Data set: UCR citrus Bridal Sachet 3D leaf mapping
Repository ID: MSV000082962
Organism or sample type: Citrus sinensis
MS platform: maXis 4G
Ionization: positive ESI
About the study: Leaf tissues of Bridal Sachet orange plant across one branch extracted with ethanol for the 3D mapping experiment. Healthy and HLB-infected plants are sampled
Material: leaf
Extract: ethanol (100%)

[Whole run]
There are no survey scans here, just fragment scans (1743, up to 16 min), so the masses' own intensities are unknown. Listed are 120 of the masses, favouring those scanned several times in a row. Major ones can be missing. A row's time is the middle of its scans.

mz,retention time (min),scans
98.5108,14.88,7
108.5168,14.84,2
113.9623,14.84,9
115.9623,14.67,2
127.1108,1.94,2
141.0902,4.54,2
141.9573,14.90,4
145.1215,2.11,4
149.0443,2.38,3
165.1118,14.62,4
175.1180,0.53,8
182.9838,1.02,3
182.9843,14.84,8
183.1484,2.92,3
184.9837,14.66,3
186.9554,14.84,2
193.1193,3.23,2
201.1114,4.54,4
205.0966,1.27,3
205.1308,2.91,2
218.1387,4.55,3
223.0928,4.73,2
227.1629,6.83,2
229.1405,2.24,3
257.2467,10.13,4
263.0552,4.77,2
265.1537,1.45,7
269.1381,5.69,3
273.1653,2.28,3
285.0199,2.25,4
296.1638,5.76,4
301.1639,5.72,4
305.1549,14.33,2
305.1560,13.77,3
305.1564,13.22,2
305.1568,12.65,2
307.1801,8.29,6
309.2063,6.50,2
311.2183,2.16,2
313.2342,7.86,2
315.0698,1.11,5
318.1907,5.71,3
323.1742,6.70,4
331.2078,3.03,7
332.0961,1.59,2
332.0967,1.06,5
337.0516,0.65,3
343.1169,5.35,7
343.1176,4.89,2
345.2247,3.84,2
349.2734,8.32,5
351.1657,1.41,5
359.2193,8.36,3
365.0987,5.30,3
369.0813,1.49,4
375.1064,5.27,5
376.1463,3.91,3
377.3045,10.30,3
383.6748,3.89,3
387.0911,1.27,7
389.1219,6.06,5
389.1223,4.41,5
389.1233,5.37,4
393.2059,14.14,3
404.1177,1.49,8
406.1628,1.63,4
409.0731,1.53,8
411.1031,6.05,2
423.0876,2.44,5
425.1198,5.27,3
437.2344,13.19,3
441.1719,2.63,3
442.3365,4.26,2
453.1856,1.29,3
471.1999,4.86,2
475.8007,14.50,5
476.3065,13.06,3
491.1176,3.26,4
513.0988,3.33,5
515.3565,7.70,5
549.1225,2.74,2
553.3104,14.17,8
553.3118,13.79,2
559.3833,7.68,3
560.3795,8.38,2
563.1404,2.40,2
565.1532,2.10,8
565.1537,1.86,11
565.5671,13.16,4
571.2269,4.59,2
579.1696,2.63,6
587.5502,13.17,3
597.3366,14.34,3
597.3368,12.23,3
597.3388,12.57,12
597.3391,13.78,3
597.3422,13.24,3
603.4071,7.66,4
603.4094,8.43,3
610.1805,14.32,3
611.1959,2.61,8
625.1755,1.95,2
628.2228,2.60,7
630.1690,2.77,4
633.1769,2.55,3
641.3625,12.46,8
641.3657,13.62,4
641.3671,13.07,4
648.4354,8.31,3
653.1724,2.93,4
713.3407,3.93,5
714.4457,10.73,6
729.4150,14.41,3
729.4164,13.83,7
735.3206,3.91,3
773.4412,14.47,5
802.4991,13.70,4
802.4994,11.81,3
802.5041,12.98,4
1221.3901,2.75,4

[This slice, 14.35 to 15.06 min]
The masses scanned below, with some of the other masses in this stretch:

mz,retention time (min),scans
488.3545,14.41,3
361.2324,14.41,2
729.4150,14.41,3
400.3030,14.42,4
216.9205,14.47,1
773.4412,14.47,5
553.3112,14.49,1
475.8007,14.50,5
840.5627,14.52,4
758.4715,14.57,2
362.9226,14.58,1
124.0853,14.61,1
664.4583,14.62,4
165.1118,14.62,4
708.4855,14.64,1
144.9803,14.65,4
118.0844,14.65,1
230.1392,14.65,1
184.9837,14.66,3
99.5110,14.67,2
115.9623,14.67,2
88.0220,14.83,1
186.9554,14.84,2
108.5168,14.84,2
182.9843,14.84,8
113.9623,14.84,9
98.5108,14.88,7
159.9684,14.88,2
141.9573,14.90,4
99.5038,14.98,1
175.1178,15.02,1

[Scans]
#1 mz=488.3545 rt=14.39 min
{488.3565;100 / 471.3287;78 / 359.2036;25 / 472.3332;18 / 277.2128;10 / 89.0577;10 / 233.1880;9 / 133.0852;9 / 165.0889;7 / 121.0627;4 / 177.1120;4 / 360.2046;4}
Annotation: Likely CC(C)(C)CC(C)(C)c1ccc(OCCOCCOCCOCCOCCOCCO)cc1 (C26H46O7, [M+NH4]+).
Peaks:
  488.3565: C26H50NO7+ (precursor)
  471.3287: C26H47O7+ (loss of NH3)
  359.2036: C18H31O7+ (piece *c1ccc(OCCOCCOCCOCCOCCOCCO)cc1)
  233.1880: C16H25O+ (piece *CCOc1ccc(C(C)(C)CC(C)(C)C)cc1)
Ranked candidates for C26H46O7 [M+NH4]+:
  0.77 CC(C)(C)CC(C)(C)c1ccc(OCCOCCOCCOCCOCCOCCO)cc1
  0.23 none of these

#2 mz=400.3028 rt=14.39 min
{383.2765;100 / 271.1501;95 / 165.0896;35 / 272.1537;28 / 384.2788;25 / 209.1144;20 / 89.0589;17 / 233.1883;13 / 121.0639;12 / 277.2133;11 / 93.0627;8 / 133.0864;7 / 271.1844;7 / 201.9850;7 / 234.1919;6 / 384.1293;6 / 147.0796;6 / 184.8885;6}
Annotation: The ion is C22H42NO5+. Some main peaks are unassigned, so the spectrum may be mixed.

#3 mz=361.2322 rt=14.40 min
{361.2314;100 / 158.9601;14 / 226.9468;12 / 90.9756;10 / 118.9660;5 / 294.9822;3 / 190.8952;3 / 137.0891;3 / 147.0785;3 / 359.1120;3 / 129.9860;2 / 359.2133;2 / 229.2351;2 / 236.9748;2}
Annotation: Ion formula probably C20H34NaO4+. This scan alone may not settle the call.

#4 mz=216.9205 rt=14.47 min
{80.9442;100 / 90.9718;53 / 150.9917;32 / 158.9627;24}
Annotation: Likely inorganic or metal-containing ion.

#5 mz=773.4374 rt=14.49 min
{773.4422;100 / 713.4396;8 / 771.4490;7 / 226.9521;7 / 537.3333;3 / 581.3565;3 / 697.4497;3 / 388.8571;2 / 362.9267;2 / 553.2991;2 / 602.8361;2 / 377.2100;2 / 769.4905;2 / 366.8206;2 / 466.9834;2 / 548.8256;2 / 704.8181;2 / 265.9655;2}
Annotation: Ion formula probably C41H66NaO12+. This scan alone may not settle the call.

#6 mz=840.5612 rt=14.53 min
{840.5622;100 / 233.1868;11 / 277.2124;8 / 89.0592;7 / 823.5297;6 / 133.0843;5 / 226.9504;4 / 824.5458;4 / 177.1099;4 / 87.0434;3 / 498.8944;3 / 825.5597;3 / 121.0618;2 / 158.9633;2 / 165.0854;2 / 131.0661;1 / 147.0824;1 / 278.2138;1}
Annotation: Ion formula probably C42H82NO15+.

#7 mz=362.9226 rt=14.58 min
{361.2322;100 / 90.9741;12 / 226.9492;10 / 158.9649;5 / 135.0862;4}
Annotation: Likely salt cluster ion.

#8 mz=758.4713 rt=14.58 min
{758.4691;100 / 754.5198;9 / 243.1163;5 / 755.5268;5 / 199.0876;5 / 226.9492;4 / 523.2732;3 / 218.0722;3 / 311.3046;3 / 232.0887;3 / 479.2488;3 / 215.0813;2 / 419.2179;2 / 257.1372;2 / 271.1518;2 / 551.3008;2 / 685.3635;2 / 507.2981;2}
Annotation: Ion formula probably C32H72NO18+. This ion alone may not settle the call.

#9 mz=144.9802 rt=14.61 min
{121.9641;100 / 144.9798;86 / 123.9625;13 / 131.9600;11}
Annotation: Likely inorganic or metal-containing ion.

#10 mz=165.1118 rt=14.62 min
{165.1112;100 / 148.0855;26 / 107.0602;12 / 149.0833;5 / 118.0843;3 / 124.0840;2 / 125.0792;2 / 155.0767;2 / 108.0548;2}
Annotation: Mass differences fit NH3 to 148.0855. Ranked ion formulas (unconfirmed): C8H13N4+ 0.93. If C8H13N4+: peaks explained: 148.0855 C8H10N3+, 108.0548 C5H6N3+, 107.0602 C6H7N2+. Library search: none.

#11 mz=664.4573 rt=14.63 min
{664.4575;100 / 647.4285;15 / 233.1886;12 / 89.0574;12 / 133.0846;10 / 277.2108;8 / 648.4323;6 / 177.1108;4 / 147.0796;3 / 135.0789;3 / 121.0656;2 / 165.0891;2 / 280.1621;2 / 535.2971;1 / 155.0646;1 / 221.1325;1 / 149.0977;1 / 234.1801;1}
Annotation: The ion is C34H66NO11+. This scan alone may not settle the call.

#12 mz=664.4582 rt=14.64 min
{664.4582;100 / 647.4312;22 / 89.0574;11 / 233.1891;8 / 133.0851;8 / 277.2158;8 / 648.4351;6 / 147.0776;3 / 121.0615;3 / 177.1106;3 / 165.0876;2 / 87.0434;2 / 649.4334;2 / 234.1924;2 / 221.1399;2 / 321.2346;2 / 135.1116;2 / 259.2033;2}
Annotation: [M+NH4]+ of C34H62O11; best candidate, uncertain: Oxtoxynol-10, CC(C)(C)CC(C)(C)c1ccc(OCCOCCOCCOCCOCCOCCOCCOCCOCCOCCO)cc1. Likely class: Benzene and substituted derivatives.
Peaks:
  664.4582: C34H66NO11+ (precursor)
  647.4312: C34H63O11+ (loss of NH3)
  277.2158: C18H29O2+
  259.2033: C18H27O+
  233.1891: C16H25O+
  177.1106: C8H17O4+
  133.0851: C6H13O3+
  87.0434: C4H7O2+
Ranked candidates for C34H62O11 [M+NH4]+:
  0.58 Oxtoxynol-10, CC(C)(C)CC(C)(C)c1ccc(OCCOCCOCCOCCOCCOCCOCCOCCOCCOCCO)cc1
  0.10 CCCCCCCCc1ccc(OCCOCCOCCOCCOCCOCCOCCOCCOCCOCCO)cc1
  0.04 CCCCCC(C)(C)c1ccc(OCCOCCOCCOCCOCCOCCOCCOCCOCCOCCO)cc1
  0.28 none of these

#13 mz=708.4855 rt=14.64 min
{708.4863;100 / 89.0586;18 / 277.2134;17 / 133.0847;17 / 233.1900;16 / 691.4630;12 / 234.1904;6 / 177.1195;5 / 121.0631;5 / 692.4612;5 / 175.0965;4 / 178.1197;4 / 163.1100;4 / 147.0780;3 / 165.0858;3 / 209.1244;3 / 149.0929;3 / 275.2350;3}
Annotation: Ion formula probably C36H70NO12+.
Peaks:
  708.4863: C36H70NO12+ (precursor)
  691.4630: C36H67O12+ (loss of NH3)
  277.2134: C18H29O2+
  275.2350: C19H31O+
  233.1900: C16H25O+
  175.0965: C8H15O4+
  163.1100: C11H15O+
  133.0847: C6H13O3+
  89.0586: C4H9O2+
Ranked candidates for C36H66O12 [M+NH4]+:
  0.14 Octoxynol-11, CC(C)(C)CC(C)(C)c1ccc(OCCOCCOCCOCCOCCOCCOCCOCCOCCOCCOCCO)cc1
  0.06 CCCCCCCCc1ccc(OCCOCCOCCOCCOCCOCCOCCOCCOCCOCCOCCO)cc1
  0.80 none of these

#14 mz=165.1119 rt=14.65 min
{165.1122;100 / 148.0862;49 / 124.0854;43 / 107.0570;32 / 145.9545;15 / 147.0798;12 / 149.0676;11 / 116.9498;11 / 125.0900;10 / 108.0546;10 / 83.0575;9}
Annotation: Ion formula probably C8H13N4+. This scan alone may not settle the call.
Peaks:
  165.1122: C8H13N4+ (precursor)
  148.0862: C8H10N3+ (loss of NH3)
  124.0854: C6H10N3+ (loss of C2H3N)
  108.0546: C5H6N3+ (loss of C3H7N)

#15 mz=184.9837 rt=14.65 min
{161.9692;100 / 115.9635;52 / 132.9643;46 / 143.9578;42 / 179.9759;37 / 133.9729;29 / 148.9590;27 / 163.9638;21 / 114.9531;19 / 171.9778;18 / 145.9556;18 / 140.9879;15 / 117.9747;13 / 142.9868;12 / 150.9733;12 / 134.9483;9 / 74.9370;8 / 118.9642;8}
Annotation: Likely inorganic or metal-containing ion.

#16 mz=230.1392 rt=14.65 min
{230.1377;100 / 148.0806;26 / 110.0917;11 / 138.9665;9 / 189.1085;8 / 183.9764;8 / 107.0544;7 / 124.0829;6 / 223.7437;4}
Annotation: The ion is C12H16N5+. This scan alone may not settle the call.

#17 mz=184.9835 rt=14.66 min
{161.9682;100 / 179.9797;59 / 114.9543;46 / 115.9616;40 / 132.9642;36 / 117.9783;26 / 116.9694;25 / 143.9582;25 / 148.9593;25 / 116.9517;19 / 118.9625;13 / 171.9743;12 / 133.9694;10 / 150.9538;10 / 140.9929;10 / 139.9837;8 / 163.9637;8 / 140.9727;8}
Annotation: Likely inorganic or metal-containing ion.

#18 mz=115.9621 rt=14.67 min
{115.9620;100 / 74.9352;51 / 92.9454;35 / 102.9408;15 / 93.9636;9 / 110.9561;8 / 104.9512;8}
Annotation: Likely inorganic or metal-containing ion. This scan alone may not settle the call.

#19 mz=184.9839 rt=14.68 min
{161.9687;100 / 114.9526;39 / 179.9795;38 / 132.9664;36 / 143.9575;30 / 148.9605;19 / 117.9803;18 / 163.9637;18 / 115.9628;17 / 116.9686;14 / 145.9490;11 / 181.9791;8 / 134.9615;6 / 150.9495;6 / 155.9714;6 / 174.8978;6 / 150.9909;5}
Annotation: Likely inorganic or metal-containing ion.

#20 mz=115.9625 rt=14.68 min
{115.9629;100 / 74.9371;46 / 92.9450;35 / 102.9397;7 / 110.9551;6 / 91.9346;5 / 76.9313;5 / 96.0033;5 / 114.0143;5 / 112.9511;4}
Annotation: Likely inorganic or metal-containing ion. This scan alone may not settle the call.

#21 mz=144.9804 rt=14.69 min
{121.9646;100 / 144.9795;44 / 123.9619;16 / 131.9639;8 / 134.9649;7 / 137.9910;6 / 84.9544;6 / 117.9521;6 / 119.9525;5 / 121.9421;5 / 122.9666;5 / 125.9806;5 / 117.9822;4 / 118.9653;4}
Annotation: Likely inorganic or metal-containing ion.

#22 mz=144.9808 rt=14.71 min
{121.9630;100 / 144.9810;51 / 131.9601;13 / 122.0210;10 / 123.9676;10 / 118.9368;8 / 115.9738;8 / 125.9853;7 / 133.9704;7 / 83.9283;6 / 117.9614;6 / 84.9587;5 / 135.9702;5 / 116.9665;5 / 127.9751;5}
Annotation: Likely inorganic or metal-containing ion. This scan alone may not settle the call.

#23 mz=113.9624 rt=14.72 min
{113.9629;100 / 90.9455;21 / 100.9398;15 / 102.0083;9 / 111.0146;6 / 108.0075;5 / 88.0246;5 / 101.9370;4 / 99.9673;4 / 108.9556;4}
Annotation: Likely iron adduct ion: FeC2H4NO+. This scan alone may not settle the call.

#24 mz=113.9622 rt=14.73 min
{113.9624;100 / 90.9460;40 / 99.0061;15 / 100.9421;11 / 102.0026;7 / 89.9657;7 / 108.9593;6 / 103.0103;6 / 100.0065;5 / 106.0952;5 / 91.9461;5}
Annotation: Likely iron adduct ion: FeC2H4NO+.

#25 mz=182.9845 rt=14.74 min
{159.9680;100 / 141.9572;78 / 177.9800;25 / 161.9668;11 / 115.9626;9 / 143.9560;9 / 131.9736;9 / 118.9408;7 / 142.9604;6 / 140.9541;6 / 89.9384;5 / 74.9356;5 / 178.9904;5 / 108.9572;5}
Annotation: Likely inorganic or metal-containing ion.

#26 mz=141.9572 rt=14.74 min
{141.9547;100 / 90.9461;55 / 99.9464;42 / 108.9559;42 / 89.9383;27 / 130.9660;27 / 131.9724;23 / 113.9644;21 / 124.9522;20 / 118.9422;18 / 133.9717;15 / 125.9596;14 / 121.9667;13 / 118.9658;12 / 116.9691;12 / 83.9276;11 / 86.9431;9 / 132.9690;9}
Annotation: Likely inorganic or metal-containing ion. This scan alone may not settle the call.

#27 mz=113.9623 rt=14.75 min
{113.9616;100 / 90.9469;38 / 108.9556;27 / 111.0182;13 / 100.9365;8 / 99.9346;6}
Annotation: Likely inorganic or metal-containing ion.

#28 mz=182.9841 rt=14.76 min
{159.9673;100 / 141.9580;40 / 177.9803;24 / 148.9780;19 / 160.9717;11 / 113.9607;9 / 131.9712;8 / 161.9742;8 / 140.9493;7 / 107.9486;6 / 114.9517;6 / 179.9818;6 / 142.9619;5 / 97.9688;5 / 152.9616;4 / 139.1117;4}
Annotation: Likely inorganic or metal-containing ion.

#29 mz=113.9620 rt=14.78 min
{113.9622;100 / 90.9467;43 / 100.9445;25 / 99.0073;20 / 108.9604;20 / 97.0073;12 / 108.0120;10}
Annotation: Likely inorganic or metal-containing ion.

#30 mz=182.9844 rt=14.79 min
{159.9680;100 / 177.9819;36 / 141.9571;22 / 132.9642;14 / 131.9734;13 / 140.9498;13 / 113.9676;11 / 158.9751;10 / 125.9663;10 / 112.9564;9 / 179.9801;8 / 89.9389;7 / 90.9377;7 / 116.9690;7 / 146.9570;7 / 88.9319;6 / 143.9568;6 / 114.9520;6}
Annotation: Likely inorganic or metal-containing ion. This scan alone may not settle the call.

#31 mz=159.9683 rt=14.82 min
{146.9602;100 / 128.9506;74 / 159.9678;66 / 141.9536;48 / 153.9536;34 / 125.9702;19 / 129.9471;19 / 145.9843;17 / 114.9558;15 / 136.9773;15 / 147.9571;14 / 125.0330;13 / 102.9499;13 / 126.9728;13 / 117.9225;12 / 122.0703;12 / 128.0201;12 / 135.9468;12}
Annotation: Likely inorganic or metal-containing ion. This scan alone may not settle the call.

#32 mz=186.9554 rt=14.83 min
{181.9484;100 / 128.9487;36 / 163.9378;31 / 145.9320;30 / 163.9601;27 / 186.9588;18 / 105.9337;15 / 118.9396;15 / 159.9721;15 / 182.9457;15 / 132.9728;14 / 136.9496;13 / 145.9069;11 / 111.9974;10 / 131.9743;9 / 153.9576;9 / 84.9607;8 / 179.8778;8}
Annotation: Likely inorganic or metal-containing ion.

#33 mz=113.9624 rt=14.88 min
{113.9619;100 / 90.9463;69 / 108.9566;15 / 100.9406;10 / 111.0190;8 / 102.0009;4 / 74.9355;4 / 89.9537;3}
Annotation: Likely inorganic or metal-containing ion.

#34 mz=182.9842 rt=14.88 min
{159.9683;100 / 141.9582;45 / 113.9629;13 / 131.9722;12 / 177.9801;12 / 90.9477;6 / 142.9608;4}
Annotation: Likely inorganic or metal-containing ion.

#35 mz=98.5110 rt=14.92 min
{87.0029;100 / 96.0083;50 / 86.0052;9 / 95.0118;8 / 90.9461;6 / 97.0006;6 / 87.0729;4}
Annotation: No confident formula. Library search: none.

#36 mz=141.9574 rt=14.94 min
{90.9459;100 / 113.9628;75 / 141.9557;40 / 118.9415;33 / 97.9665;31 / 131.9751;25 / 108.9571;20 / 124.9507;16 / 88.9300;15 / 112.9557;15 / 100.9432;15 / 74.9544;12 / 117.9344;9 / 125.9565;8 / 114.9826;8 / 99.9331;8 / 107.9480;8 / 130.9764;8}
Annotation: Likely inorganic or metal-containing ion.

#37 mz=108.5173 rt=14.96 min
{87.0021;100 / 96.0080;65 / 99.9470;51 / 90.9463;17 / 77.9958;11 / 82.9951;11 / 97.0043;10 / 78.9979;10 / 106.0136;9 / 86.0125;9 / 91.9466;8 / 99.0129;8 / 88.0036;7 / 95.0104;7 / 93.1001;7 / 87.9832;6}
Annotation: Likely inorganic or metal-containing ion. This scan alone may not settle the call.

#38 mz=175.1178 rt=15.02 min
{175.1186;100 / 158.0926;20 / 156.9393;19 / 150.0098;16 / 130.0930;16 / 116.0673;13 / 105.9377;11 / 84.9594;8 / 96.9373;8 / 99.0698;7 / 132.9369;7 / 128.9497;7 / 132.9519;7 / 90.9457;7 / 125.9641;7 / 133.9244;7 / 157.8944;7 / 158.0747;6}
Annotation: [M+H]+ of C6H14N4O2; best candidate, uncertain: Arginine, NC(N)=NCCCC(N)C(=O)O.

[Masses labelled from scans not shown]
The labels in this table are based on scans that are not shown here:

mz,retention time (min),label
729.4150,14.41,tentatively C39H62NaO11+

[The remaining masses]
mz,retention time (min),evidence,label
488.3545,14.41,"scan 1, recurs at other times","likely CC(C)(C)CC(C)(C)c1ccc(OCCOCCOCCOCCOCCOCCO)cc1, C26H46O7 [M+NH4]+, usually a lab contaminant (perhaps background, or a peak's tail)"
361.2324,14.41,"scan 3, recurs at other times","tentatively C20H34NaO4+ (perhaps background, or a peak's tail)"
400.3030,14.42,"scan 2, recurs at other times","probably C22H42NO5+ (the spectrum may be mixed) (perhaps background, or a peak's tail)"
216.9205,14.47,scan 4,probably an inorganic or metal-containing ion
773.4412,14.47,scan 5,tentatively C41H66NaO12+
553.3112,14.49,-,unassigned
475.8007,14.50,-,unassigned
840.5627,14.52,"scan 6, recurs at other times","tentatively C42H82NO15+ (perhaps background, or a peak's tail)"
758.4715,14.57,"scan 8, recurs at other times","tentatively C32H72NO18+ (perhaps background, or a peak's tail)"
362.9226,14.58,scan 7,probably a salt cluster ion
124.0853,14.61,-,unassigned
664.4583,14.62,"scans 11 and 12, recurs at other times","tentatively Oxtoxynol-10, C34H62O11 [M+NH4]+, usually a lab contaminant (perhaps background, or a peak's tail)"
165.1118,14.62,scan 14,tentatively C8H13N4+
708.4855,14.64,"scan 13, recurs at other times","tentatively C36H70NO12+ (perhaps background, or a peak's tail)"
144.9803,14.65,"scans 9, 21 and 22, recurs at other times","probably an inorganic or metal-containing ion (perhaps background, or a peak's tail)"
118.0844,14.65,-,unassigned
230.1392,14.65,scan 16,probably C12H16N5+
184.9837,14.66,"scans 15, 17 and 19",probably an inorganic or metal-containing ion
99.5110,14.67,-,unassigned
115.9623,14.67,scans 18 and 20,probably an inorganic or metal-containing ion
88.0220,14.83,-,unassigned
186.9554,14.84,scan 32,probably an inorganic or metal-containing ion
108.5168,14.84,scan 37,probably an inorganic or metal-containing ion
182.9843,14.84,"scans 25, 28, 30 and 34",probably an inorganic or metal-containing ion
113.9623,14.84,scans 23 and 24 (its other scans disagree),probably an iron adduct ion
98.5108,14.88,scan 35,unassigned
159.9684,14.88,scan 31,probably an inorganic or metal-containing ion
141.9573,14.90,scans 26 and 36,probably an inorganic or metal-containing ion
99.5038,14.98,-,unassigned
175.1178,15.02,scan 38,"tentatively Arginine, C6H14N4O2 [M+H]+"